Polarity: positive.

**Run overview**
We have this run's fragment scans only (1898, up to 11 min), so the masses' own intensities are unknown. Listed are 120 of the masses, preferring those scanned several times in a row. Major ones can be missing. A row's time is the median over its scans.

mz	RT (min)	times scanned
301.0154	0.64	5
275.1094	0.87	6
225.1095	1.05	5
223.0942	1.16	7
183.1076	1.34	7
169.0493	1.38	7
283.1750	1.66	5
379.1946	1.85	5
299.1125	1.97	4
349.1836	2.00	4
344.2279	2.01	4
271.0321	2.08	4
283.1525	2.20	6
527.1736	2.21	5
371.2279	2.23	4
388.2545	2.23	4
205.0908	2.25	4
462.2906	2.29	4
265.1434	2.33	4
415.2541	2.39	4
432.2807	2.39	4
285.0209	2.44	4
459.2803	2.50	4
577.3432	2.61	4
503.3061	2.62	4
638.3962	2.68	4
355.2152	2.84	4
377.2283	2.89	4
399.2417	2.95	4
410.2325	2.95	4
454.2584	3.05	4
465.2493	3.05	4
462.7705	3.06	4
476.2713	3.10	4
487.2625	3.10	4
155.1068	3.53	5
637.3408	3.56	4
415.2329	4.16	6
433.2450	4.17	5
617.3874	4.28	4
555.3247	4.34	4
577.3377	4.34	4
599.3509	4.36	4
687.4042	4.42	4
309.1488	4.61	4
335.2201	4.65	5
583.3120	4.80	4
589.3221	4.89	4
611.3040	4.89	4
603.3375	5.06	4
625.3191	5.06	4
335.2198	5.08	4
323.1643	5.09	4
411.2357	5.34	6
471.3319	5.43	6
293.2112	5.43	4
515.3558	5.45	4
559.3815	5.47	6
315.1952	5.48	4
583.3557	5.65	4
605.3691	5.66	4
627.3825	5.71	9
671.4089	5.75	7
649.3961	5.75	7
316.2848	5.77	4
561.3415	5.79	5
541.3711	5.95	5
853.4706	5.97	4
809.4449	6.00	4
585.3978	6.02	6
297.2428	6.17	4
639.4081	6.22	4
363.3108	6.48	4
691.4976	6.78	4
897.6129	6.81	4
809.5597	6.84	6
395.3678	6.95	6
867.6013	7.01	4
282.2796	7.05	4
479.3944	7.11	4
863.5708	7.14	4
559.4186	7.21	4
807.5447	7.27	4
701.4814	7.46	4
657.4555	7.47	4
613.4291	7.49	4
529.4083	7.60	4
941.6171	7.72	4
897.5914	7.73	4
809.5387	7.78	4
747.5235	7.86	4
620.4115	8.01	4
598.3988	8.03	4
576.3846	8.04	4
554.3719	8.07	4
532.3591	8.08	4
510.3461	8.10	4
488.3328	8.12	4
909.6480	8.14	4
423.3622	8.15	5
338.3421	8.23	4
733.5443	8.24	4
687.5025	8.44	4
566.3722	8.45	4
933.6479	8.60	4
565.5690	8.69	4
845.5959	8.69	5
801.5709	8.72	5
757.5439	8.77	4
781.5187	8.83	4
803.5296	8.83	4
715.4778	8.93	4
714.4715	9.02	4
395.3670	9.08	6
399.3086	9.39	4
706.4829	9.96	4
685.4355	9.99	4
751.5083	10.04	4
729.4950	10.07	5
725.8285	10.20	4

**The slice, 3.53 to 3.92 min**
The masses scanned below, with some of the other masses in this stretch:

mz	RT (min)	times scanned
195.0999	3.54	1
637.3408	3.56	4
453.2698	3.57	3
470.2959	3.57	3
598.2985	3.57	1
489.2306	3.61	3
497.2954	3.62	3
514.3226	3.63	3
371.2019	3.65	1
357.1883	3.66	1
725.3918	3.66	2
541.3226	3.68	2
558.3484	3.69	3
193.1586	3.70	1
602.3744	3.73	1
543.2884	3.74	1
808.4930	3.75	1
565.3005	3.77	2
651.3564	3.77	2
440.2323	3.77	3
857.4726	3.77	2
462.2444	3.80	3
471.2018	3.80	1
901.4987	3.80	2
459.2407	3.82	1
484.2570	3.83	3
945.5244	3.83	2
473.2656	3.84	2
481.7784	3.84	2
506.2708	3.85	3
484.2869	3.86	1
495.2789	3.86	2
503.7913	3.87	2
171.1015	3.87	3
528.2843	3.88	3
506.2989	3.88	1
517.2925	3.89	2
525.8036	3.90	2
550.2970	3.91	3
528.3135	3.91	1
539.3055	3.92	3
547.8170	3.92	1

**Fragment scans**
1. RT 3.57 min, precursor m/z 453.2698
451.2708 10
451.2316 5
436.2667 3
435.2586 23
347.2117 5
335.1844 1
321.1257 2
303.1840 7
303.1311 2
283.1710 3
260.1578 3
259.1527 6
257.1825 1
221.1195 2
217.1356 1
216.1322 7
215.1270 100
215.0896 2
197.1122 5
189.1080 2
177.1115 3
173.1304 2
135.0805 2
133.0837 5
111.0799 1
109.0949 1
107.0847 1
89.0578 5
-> Precursor loses H2O to 435.2586. Likely formula C21H40O10 ([M+H]+, ion C21H41O10+). This scan alone may not settle the call. (p = 0.79).
Ranked candidates for C21H40O10 [M+H]+:
- O=C(O)CCCCCCCC(=O)OCCOCCOCCOCCOCCOCCO (in silico), p=15%
- something else, p=85%

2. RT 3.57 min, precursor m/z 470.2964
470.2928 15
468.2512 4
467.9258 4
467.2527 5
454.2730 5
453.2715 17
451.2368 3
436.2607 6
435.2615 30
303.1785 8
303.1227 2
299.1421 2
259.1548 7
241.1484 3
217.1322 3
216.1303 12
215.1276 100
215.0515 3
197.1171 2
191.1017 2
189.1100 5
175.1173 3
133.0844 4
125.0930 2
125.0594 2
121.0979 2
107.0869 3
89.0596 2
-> Appears at about the same time as scan 1, and the two masses fit one molecule, C21H40O10, as [M+H]+ there and [M+NH4]+ here. So this ion is probably C21H44NO10+.
Ranked candidates for C21H40O10 [M+NH4]+:
- O=C(O)CCCCCCCC(=O)OCCOCCOCCOCCOCCOCCO (in silico), p=19%
- something else, p=81%

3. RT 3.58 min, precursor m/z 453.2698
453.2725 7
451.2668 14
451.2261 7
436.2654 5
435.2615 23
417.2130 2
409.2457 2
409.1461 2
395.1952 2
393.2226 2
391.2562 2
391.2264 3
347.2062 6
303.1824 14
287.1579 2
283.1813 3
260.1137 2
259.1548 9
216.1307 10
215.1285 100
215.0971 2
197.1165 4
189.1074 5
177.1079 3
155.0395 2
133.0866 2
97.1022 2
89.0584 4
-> Tentative composition C21H41O10+. This scan alone may not settle the call.

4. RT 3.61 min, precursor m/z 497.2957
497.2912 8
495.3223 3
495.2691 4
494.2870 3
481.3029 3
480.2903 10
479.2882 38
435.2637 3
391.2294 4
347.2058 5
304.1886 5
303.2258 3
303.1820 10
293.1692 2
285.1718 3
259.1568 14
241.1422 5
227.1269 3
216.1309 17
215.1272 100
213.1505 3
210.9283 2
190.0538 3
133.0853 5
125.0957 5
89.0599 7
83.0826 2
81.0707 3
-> Likely formula C23H44O11 ([M+H]+, ion C23H45O11+). This scan alone may not settle the call. (p = 0.80).
Ranked candidates for C23H44O11 [M+H]+:
- O=C(CCCCCCCC(=O)OCCOCCOCCOCCO)OCCOCCOCCO (in silico), p=6%
- O=C(O)CCCCCCCC(=O)OCCOCCOCCOCCOCCOCCOCCO (in silico), p=4%
- something else, p=90%

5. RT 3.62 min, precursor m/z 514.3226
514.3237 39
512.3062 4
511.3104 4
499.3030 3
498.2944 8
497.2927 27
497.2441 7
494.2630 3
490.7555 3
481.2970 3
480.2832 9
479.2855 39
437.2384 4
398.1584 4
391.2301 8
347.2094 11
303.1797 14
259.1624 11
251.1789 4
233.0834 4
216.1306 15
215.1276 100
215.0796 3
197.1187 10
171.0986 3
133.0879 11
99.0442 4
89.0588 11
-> Elutes with scan 4, and the two masses fit one molecule, C23H44O11, as [M+H]+ there and [M+NH4]+ here. That would make the ion C23H48NO11+.
Ranked candidates for C23H44O11 [M+NH4]+:
- O=C(O)CCCCCCCC(=O)OCCOCCOCCOCCOCCOCCOCCO (in silico), p=20%
- something else, p=80%

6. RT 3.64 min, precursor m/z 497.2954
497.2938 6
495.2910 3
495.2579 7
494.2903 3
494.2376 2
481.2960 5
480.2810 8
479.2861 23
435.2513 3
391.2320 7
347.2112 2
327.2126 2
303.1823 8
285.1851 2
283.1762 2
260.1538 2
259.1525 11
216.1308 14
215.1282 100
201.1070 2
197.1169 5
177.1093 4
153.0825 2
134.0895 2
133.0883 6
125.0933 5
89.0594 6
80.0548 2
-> Likely formula C23H44O11 ([M+H]+, ion C23H45O11+). This scan alone may not settle the call. (p = 0.80).
Ranked candidates for C23H44O11 [M+H]+:
- O=C(CCCCCCCC(=O)OCCOCCOCCOCCO)OCCOCCOCCO (in silico), p=6%
- O=C(O)CCCCCCCC(=O)OCCOCCOCCOCCOCCOCCOCCO (in silico), p=4%
- something else, p=90%

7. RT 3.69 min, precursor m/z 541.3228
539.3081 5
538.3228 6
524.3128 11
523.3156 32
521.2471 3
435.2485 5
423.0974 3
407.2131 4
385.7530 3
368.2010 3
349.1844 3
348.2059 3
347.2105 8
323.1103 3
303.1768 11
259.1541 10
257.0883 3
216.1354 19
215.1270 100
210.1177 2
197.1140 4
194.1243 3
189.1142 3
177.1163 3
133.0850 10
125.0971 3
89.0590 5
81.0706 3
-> Tentative composition C25H49O12+. This scan alone may not settle the call. (p = 0.69).
Ranked candidates for C25H48O12 [M+H]+:
- O=C(O)CCCCCCCC(=O)OCCOCCOCCOCCOCCOCCOCCOCCO (in silico), p=11%
- something else, p=89%

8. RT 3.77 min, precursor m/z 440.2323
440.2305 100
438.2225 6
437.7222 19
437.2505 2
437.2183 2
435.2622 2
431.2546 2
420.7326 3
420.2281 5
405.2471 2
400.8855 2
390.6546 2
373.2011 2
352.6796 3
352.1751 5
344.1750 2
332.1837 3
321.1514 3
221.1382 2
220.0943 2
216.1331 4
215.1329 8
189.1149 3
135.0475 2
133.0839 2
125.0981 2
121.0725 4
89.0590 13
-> By mass alone: 89.0590 C4H9O2+. Formula: undetermined. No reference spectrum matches.

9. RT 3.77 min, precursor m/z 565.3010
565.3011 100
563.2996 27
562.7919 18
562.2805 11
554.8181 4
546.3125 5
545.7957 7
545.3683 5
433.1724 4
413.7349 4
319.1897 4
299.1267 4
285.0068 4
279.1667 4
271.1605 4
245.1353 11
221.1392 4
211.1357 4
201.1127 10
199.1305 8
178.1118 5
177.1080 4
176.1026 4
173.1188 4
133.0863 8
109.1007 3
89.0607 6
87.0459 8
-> By mass alone: 133.0863 C6H13O3+, 109.1007 C8H13+. Formula: undetermined. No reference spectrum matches.

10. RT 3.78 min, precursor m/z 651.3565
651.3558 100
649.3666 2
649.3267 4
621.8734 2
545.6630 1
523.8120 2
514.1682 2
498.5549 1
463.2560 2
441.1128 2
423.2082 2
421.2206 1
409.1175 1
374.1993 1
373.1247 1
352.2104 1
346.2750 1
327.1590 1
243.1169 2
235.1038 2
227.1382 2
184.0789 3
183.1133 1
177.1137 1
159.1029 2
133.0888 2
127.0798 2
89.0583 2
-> Composition C29H56NaO14+; not identified further. This ion alone may not settle the call.

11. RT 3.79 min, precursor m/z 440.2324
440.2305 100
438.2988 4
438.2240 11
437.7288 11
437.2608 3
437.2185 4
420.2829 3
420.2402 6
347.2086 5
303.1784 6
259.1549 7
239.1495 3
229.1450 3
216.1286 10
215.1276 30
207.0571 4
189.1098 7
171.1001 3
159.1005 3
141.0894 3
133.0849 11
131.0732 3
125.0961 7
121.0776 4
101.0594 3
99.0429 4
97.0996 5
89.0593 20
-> By mass alone: 125.0961 C8H13O+, 101.0594 C5H9O2+, 89.0593 C4H9O2+. Formula: undetermined. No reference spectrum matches.

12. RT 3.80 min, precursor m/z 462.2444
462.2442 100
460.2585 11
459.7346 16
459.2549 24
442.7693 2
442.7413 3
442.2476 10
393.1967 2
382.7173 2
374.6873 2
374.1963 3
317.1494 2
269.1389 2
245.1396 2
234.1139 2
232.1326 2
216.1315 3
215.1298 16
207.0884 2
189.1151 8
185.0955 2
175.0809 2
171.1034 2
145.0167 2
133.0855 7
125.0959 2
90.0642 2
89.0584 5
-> By mass alone: 133.0855 C6H13O3+, 125.0959 C8H13O+. Formula: undetermined. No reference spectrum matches.

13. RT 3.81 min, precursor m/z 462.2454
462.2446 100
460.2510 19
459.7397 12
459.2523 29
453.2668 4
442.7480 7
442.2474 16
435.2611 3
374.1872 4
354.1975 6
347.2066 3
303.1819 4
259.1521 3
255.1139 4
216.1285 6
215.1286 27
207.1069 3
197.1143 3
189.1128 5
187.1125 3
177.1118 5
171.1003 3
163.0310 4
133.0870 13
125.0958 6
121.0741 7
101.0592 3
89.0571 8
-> By mass alone: 125.0958 C8H13O+. Formula: undetermined. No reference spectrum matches.

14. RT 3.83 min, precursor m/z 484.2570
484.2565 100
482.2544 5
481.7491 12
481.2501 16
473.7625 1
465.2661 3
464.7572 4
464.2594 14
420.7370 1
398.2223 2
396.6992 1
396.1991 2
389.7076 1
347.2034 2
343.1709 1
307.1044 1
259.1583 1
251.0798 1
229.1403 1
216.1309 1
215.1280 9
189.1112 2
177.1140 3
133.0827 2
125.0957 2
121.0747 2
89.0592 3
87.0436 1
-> By mass alone: 125.0957 C8H13O+, 89.0592 C4H9O2+, 87.0436 C4H7O2+. Formula: undetermined. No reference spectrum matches.

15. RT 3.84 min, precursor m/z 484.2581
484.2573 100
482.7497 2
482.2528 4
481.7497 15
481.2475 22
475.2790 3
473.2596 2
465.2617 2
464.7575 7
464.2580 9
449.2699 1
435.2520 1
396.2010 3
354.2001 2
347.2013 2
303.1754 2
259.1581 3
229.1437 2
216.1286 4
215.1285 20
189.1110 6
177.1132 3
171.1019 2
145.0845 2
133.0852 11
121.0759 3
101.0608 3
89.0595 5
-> By mass alone: 171.1019 C9H15O3+, 121.0759 C7H9N2+, 89.0595 C4H9O2+. Formula: undetermined. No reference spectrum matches.

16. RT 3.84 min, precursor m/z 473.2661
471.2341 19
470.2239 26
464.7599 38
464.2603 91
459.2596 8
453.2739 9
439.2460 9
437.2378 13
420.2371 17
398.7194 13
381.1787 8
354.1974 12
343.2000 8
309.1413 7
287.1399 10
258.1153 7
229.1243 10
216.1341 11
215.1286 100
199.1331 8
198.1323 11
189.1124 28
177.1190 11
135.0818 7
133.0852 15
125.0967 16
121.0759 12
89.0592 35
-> By mass alone: 121.0759 C7H9N2+, 89.0592 C4H9O2+. Formula: undetermined. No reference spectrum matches.

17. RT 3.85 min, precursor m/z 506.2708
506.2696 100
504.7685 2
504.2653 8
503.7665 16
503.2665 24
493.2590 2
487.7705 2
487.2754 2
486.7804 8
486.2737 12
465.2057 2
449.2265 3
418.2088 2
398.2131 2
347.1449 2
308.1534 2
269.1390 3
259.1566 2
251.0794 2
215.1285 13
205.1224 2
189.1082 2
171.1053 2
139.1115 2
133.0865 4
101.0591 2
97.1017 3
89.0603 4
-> Tentative composition C25H41NNaO8+. This ion alone may not settle the call.

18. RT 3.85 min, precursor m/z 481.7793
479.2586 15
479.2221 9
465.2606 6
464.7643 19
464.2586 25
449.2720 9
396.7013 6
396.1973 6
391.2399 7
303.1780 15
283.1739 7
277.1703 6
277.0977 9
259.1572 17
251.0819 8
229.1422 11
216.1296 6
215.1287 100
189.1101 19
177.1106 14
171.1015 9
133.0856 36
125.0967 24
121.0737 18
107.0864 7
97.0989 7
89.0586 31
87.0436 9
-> By mass alone: 171.1015 C9H15O3+, 133.0856 C6H13O3+, 87.0436 C4H7O2+. Formula: undetermined. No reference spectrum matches.

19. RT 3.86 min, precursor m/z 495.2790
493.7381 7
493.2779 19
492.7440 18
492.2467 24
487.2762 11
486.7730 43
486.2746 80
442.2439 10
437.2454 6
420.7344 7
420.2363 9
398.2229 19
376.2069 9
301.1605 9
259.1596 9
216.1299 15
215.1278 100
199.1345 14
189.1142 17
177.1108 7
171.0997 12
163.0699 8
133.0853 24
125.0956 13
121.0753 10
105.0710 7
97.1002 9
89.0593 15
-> Tentative composition C23H43O11+. This scan alone may not settle the call. Some main peaks are unassigned, so the spectrum may be mixed.

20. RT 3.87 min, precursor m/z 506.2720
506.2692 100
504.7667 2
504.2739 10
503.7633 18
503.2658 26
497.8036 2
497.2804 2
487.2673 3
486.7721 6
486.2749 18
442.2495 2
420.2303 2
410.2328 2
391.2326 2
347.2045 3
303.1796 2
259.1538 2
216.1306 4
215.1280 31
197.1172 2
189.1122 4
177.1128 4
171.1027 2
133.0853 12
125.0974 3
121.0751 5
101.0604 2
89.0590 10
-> Tentative composition C25H41NNaO8+. This ion alone may not settle the call.

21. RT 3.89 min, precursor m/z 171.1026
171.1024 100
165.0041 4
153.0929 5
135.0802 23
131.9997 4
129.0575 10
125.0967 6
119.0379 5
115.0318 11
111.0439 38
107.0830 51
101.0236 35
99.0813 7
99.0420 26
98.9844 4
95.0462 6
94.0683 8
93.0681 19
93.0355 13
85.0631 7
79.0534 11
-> Precursor loses H2O to 153.0929, 2 H2O to 135.0802, CH2O2 to 125.0967. By mass alone: 111.0439 C6H7O2+, 101.0236 C4H5O3+, 79.0534 C6H7+. Formula: undetermined. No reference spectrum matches.

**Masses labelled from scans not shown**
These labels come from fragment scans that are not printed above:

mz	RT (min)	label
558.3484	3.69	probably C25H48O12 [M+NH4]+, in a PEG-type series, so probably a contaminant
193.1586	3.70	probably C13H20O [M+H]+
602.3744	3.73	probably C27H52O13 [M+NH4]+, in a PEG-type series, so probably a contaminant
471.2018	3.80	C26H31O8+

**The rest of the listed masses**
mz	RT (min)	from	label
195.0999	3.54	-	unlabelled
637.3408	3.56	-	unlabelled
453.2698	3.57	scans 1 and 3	probably C21H40O10 [M+H]+, in a PEG-type series, so probably a contaminant
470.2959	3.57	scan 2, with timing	probably [M+NH4]+ of the molecule that gives 453.2698 (C21H40O10), in a PEG-type series, so probably a contaminant
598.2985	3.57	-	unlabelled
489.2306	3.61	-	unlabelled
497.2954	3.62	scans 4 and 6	probably C23H44O11 [M+H]+, in a PEG-type series, so probably a contaminant
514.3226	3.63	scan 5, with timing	probably [M+NH4]+ of the molecule that gives 497.2954 (C23H44O11), in a PEG-type series, so probably a contaminant
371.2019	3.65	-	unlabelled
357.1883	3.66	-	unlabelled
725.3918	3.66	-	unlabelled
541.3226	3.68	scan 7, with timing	probably [M+H]+ of the molecule that gives 558.3484 (C25H48O12), in a PEG-type series, so probably a contaminant
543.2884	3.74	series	likely an ethoxylated polymer, in a series with steps of C2H4O
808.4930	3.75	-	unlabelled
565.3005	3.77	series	likely an ethoxylated polymer, in a series with steps of C2H4O
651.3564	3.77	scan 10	probably C29H56NaO14+
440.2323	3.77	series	likely an ethoxylated polymer, in a series with steps of C2H4O
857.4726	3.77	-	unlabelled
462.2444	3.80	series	likely an ethoxylated polymer, in a series with steps of C2H4O
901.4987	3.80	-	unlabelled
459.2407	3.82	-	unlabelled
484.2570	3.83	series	likely an ethoxylated polymer, in a series with steps of C2H4O
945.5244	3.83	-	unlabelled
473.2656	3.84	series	likely an ethoxylated polymer, in a series with steps of C2H4O
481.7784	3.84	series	likely an ethoxylated polymer, in a series with steps of C2H4O
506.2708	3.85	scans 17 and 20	tentatively C25H41NNaO8+, in a PEG-type series, so probably a contaminant
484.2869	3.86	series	likely an ethoxylated polymer, in a series with steps of C2H4O
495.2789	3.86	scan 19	tentatively C23H43O11+ (the spectrum may be mixed), in a PEG-type series, so probably a contaminant
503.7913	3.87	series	likely an ethoxylated polymer, in a series with steps of C2H4O
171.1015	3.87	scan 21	unlabelled
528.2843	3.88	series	likely an ethoxylated polymer, in a series with steps of C2H4O
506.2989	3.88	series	likely an ethoxylated polymer, in a series with steps of C2H4O
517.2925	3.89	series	likely an ethoxylated polymer, in a series with steps of C2H4O
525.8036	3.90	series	likely an ethoxylated polymer, in a series with steps of C2H4O
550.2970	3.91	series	likely an ethoxylated polymer, in a series with steps of C2H4O
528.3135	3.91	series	likely an ethoxylated polymer, in a series with steps of C2H4O
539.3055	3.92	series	likely an ethoxylated polymer, in a series with steps of C2H4O
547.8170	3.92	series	likely an ethoxylated polymer, in a series with steps of C2H4O

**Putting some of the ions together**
- At 3.57 min, 2 masses probably come from one molecule, C21H40O10, in a PEG-type series, so probably a contaminant: 453.2698 [M+H]+ and 470.2959 [M+NH4]+.
- At 3.62 min, 2 masses probably come from one molecule, C23H44O11, in a PEG-type series, so probably a contaminant: 497.2954 [M+H]+ and 514.3226 [M+NH4]+.
- At 3.69 min, 2 masses probably come from one molecule, C25H48O12, in a PEG-type series, so probably a contaminant: 558.3484 [M+NH4]+ and 541.3226 [M+H]+.